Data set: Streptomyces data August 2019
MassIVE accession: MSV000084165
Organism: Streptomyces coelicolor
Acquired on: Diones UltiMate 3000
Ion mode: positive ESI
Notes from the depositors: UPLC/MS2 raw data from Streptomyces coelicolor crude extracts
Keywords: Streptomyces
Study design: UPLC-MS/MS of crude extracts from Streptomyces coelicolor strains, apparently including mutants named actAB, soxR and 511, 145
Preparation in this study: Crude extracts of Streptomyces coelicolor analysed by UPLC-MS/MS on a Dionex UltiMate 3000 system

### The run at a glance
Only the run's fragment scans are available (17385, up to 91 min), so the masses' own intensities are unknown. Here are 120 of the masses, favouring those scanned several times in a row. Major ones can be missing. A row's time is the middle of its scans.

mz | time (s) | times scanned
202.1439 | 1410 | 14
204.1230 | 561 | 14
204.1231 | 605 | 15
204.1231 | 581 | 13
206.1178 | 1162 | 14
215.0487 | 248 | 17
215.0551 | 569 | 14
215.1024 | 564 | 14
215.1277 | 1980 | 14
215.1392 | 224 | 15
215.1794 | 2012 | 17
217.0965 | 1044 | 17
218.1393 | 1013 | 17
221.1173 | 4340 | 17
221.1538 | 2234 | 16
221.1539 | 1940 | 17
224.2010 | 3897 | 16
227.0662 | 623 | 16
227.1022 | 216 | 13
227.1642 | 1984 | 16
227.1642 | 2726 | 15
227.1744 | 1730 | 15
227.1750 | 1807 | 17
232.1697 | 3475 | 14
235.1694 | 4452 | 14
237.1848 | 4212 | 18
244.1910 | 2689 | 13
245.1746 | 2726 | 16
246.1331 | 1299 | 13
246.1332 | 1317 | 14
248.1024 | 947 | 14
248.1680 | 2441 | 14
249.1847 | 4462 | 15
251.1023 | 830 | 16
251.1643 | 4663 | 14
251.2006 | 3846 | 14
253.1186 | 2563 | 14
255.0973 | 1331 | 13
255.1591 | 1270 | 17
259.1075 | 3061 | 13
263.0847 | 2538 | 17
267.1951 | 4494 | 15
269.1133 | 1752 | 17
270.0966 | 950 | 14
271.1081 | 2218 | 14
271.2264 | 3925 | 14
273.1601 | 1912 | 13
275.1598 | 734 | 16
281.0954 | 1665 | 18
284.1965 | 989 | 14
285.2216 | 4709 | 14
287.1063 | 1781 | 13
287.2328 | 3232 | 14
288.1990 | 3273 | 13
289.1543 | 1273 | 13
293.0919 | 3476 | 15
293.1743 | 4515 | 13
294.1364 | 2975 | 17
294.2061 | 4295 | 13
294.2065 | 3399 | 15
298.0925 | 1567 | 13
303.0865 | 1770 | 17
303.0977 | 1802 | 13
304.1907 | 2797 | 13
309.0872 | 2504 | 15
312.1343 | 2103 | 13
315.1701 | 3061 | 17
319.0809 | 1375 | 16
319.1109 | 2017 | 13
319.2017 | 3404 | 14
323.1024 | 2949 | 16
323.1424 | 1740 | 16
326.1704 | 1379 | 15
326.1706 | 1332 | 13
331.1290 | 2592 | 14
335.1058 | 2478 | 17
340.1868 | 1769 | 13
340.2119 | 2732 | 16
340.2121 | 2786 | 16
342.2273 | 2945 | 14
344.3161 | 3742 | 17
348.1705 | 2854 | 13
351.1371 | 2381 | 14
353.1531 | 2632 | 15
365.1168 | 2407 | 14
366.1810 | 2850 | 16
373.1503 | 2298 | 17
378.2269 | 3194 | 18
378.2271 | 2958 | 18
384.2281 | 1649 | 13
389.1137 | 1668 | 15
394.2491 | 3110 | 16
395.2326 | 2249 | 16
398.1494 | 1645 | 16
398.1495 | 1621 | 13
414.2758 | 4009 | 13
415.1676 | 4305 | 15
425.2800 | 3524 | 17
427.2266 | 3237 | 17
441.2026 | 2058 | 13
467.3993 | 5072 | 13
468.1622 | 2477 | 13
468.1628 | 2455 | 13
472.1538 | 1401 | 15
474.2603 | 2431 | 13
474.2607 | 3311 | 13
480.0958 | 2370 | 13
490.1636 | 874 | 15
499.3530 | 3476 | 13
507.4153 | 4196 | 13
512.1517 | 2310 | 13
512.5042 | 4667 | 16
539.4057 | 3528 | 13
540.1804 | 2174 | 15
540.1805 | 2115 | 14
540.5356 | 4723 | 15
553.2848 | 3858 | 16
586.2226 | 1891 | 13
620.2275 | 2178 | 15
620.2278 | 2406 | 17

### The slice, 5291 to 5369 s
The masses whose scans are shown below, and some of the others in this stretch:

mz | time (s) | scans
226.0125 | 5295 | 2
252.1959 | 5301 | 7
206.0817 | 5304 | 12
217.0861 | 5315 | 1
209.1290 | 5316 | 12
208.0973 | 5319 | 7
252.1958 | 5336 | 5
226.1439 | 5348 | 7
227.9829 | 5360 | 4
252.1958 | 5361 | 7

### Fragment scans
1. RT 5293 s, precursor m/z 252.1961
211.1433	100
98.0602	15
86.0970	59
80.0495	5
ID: Best ion formula, uncertain: C15H26NO2+. Some main peaks are unassigned, so the spectrum may be mixed.

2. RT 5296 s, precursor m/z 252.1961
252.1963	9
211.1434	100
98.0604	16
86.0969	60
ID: Best ion formula, uncertain: C15H26NO2+. Some main peaks are unassigned, so the spectrum may be mixed.

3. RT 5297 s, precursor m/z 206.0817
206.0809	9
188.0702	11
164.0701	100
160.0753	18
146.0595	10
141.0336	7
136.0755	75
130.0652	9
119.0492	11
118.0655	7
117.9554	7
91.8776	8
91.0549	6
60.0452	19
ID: The ion is C11H12NO3+. Estimated probability 1.00.
Assigned peaks:
60.0452: C2H6NO+
91.0549: C7H7+
118.0655: C8H8N+ (loss of C3H4O3)
119.0492: C8H7O+ (loss of C3H5NO2)
130.0652: C9H8N+ (loss of C2H4O3)
136.0755: C8H10NO+ (loss of C3H2O2)
146.0595: C9H8NO+ (loss of C2H4O2)
160.0753: C10H10NO+ (loss of CH2O2)
164.0701: C9H10NO2+ (loss of C2H2O)
188.0702: C11H10NO2+ (loss of H2O)
206.0809: precursor

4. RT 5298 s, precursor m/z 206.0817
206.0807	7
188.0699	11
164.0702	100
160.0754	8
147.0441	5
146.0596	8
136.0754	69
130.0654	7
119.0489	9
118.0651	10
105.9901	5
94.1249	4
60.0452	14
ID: The ion is C11H12NO3+. Estimated probability 1.00.
Assigned peaks:
60.0452: C2H6NO+
118.0651: C8H8N+ (loss of C3H4O3)
119.0489: C8H7O+ (loss of C3H5NO2)
130.0654: C9H8N+ (loss of C2H4O3)
136.0754: C8H10NO+ (loss of C3H2O2)
146.0596: C9H8NO+ (loss of C2H4O2)
147.0441: C9H7O2+ (loss of C2H5NO)
160.0754: C10H10NO+ (loss of CH2O2)
164.0702: C9H10NO2+ (loss of C2H2O)
188.0699: C11H10NO2+ (loss of H2O)
206.0807: precursor

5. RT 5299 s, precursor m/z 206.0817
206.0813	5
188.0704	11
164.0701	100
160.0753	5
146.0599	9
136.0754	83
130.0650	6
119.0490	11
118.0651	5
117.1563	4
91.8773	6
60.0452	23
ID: The ion is C11H12NO3+. Estimated probability 1.00.
Assigned peaks:
60.0452: C2H6NO+
118.0651: C8H8N+ (loss of C3H4O3)
119.0490: C8H7O+ (loss of C3H5NO2)
130.0650: C9H8N+ (loss of C2H4O3)
136.0754: C8H10NO+ (loss of C3H2O2)
146.0599: C9H8NO+ (loss of C2H4O2)
160.0753: C10H10NO+ (loss of CH2O2)
164.0701: C9H10NO2+ (loss of C2H2O)
188.0704: C11H10NO2+ (loss of H2O)
206.0813: precursor

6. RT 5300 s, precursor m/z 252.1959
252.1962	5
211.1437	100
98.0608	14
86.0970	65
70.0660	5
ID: The ion is C15H26NO2+. Some main peaks are unassigned, so the spectrum may be mixed.

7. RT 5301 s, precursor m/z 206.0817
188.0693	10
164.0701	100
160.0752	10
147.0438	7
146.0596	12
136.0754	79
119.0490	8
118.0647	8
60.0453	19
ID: The ion is C11H12NO3+. Estimated probability 1.00.
Assigned peaks:
60.0453: C2H6NO+
118.0647: C8H8N+ (loss of C3H4O3)
119.0490: C8H7O+ (loss of C3H5NO2)
136.0754: C8H10NO+ (loss of C3H2O2)
146.0596: C9H8NO+ (loss of C2H4O2)
147.0438: C9H7O2+ (loss of C2H5NO)
160.0752: C10H10NO+ (loss of CH2O2)
164.0701: C9H10NO2+ (loss of C2H2O)
188.0693: C11H10NO2+ (loss of H2O)

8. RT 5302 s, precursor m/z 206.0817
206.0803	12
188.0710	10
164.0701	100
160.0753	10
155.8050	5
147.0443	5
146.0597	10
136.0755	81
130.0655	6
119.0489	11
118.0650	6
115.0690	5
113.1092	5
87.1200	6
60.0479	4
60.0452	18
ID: The ion is C11H12NO3+. Estimated probability 1.00.
Assigned peaks:
60.0452: C2H6NO+
118.0650: C8H8N+ (loss of C3H4O3)
119.0489: C8H7O+ (loss of C3H5NO2)
130.0655: C9H8N+ (loss of C2H4O3)
136.0755: C8H10NO+ (loss of C3H2O2)
146.0597: C9H8NO+ (loss of C2H4O2)
147.0443: C9H7O2+ (loss of C2H5NO)
160.0753: C10H10NO+ (loss of CH2O2)
164.0701: C9H10NO2+ (loss of C2H2O)
188.0710: C11H10NO2+ (loss of H2O)
206.0803: precursor

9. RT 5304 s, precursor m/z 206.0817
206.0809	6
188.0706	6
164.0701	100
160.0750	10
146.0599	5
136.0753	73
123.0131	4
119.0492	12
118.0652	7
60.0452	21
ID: The ion is C11H12NO3+. Estimated probability 1.00.
Assigned peaks:
60.0452: C2H6NO+
118.0652: C8H8N+ (loss of C3H4O3)
119.0492: C8H7O+ (loss of C3H5NO2)
136.0753: C8H10NO+ (loss of C3H2O2)
146.0599: C9H8NO+ (loss of C2H4O2)
160.0750: C10H10NO+ (loss of CH2O2)
164.0701: C9H10NO2+ (loss of C2H2O)
188.0706: C11H10NO2+ (loss of H2O)
206.0809: precursor

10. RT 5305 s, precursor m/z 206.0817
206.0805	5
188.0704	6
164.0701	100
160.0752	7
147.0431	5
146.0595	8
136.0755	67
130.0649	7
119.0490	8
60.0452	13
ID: The ion is C11H12NO3+. Estimated probability 1.00.
Assigned peaks:
60.0452: C2H6NO+
119.0490: C8H7O+ (loss of C3H5NO2)
130.0649: C9H8N+ (loss of C2H4O3)
136.0755: C8H10NO+ (loss of C3H2O2)
146.0595: C9H8NO+ (loss of C2H4O2)
147.0431: C9H7O2+ (loss of C2H5NO)
160.0752: C10H10NO+ (loss of CH2O2)
164.0701: C9H10NO2+ (loss of C2H2O)
188.0704: C11H10NO2+ (loss of H2O)
206.0805: precursor

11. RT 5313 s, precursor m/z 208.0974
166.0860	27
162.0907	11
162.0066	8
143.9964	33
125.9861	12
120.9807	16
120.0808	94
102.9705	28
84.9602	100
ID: Tentatively N-acetylphenylalanine, CC(=O)NC(Cc1ccccc1)C(=O)O (C11H13NO3, [M+H]+). Some main peaks are unassigned, so the spectrum may be mixed.

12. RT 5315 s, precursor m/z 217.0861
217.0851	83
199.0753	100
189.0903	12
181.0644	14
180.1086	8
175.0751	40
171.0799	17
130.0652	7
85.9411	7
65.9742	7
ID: The ion is C13H13O3+. Estimated probability 1.00.
Assigned peaks:
171.0799: C12H11O+ (loss of CH2O2)
175.0751: C11H11O2+ (loss of C2H2O)
181.0644: C13H9O+ (loss of 2 H2O)
189.0903: C12H13O2+ (loss of CO)
199.0753: C13H11O2+ (loss of H2O)
217.0851: precursor

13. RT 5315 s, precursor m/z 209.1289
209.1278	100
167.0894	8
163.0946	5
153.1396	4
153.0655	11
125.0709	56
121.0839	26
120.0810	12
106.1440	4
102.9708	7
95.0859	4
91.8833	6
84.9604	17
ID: Best ion formula, uncertain: C11H17N2O2+. Estimated probability 0.63.
Assigned peaks:
95.0859: C7H11+
120.0810: C8H10N+ (loss of C3H7NO2)
125.0709: C6H9N2O+ (loss of C5H8O)
153.0655: C7H9N2O2+ (loss of C4H8)
153.1396: C9H17N2+ (loss of C2O2)
209.1278: precursor

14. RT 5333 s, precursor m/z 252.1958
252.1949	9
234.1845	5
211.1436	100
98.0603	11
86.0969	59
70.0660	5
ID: The ion is C15H26NO2+. Some main peaks are unassigned, so the spectrum may be mixed.

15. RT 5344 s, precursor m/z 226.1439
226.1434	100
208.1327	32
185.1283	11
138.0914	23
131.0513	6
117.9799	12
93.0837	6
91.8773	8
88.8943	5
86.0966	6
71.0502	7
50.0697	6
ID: C12H20NO3+; most likely C12H19NO3 as [M+H]+. No structure assigned. Estimated probability 0.75.
Assigned peaks:
71.0502: C4H7O+
86.0966: C5H12N+
138.0914: C8H12NO+ (loss of C4H8O2)
208.1327: C12H18NO2+ (loss of H2O)
226.1434: precursor

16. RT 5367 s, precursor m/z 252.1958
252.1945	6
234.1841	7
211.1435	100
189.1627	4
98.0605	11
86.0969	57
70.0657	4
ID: Best ion formula, uncertain: C15H26NO2+. Some main peaks are unassigned, so the spectrum may be mixed.

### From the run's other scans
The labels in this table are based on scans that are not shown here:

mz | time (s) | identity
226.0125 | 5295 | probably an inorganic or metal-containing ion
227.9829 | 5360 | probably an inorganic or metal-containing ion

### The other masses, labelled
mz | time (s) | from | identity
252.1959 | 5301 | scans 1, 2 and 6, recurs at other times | tentatively C15H26NO2+ (the spectrum may be mixed) (perhaps background, or a peak's tail)
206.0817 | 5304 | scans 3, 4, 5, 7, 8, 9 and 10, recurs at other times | C11H12NO3+ (perhaps background, or a peak's tail)
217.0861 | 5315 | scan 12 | C13H13O3+
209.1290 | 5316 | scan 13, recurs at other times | tentatively C11H17N2O2+ (perhaps background, or a peak's tail)
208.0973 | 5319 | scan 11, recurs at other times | tentatively N-acetylphenylalanine, C11H13NO3 [M+H]+ (the spectrum may be mixed) (perhaps background, or a peak's tail)
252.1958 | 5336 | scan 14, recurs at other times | probably C15H26NO2+ (the spectrum may be mixed) (perhaps background, or a peak's tail)
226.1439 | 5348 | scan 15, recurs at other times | probably C12H19NO3 [M+H]+ (perhaps background, or a peak's tail)
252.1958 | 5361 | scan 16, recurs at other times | tentatively C15H26NO2+ (the spectrum may be mixed) (perhaps background, or a peak's tail)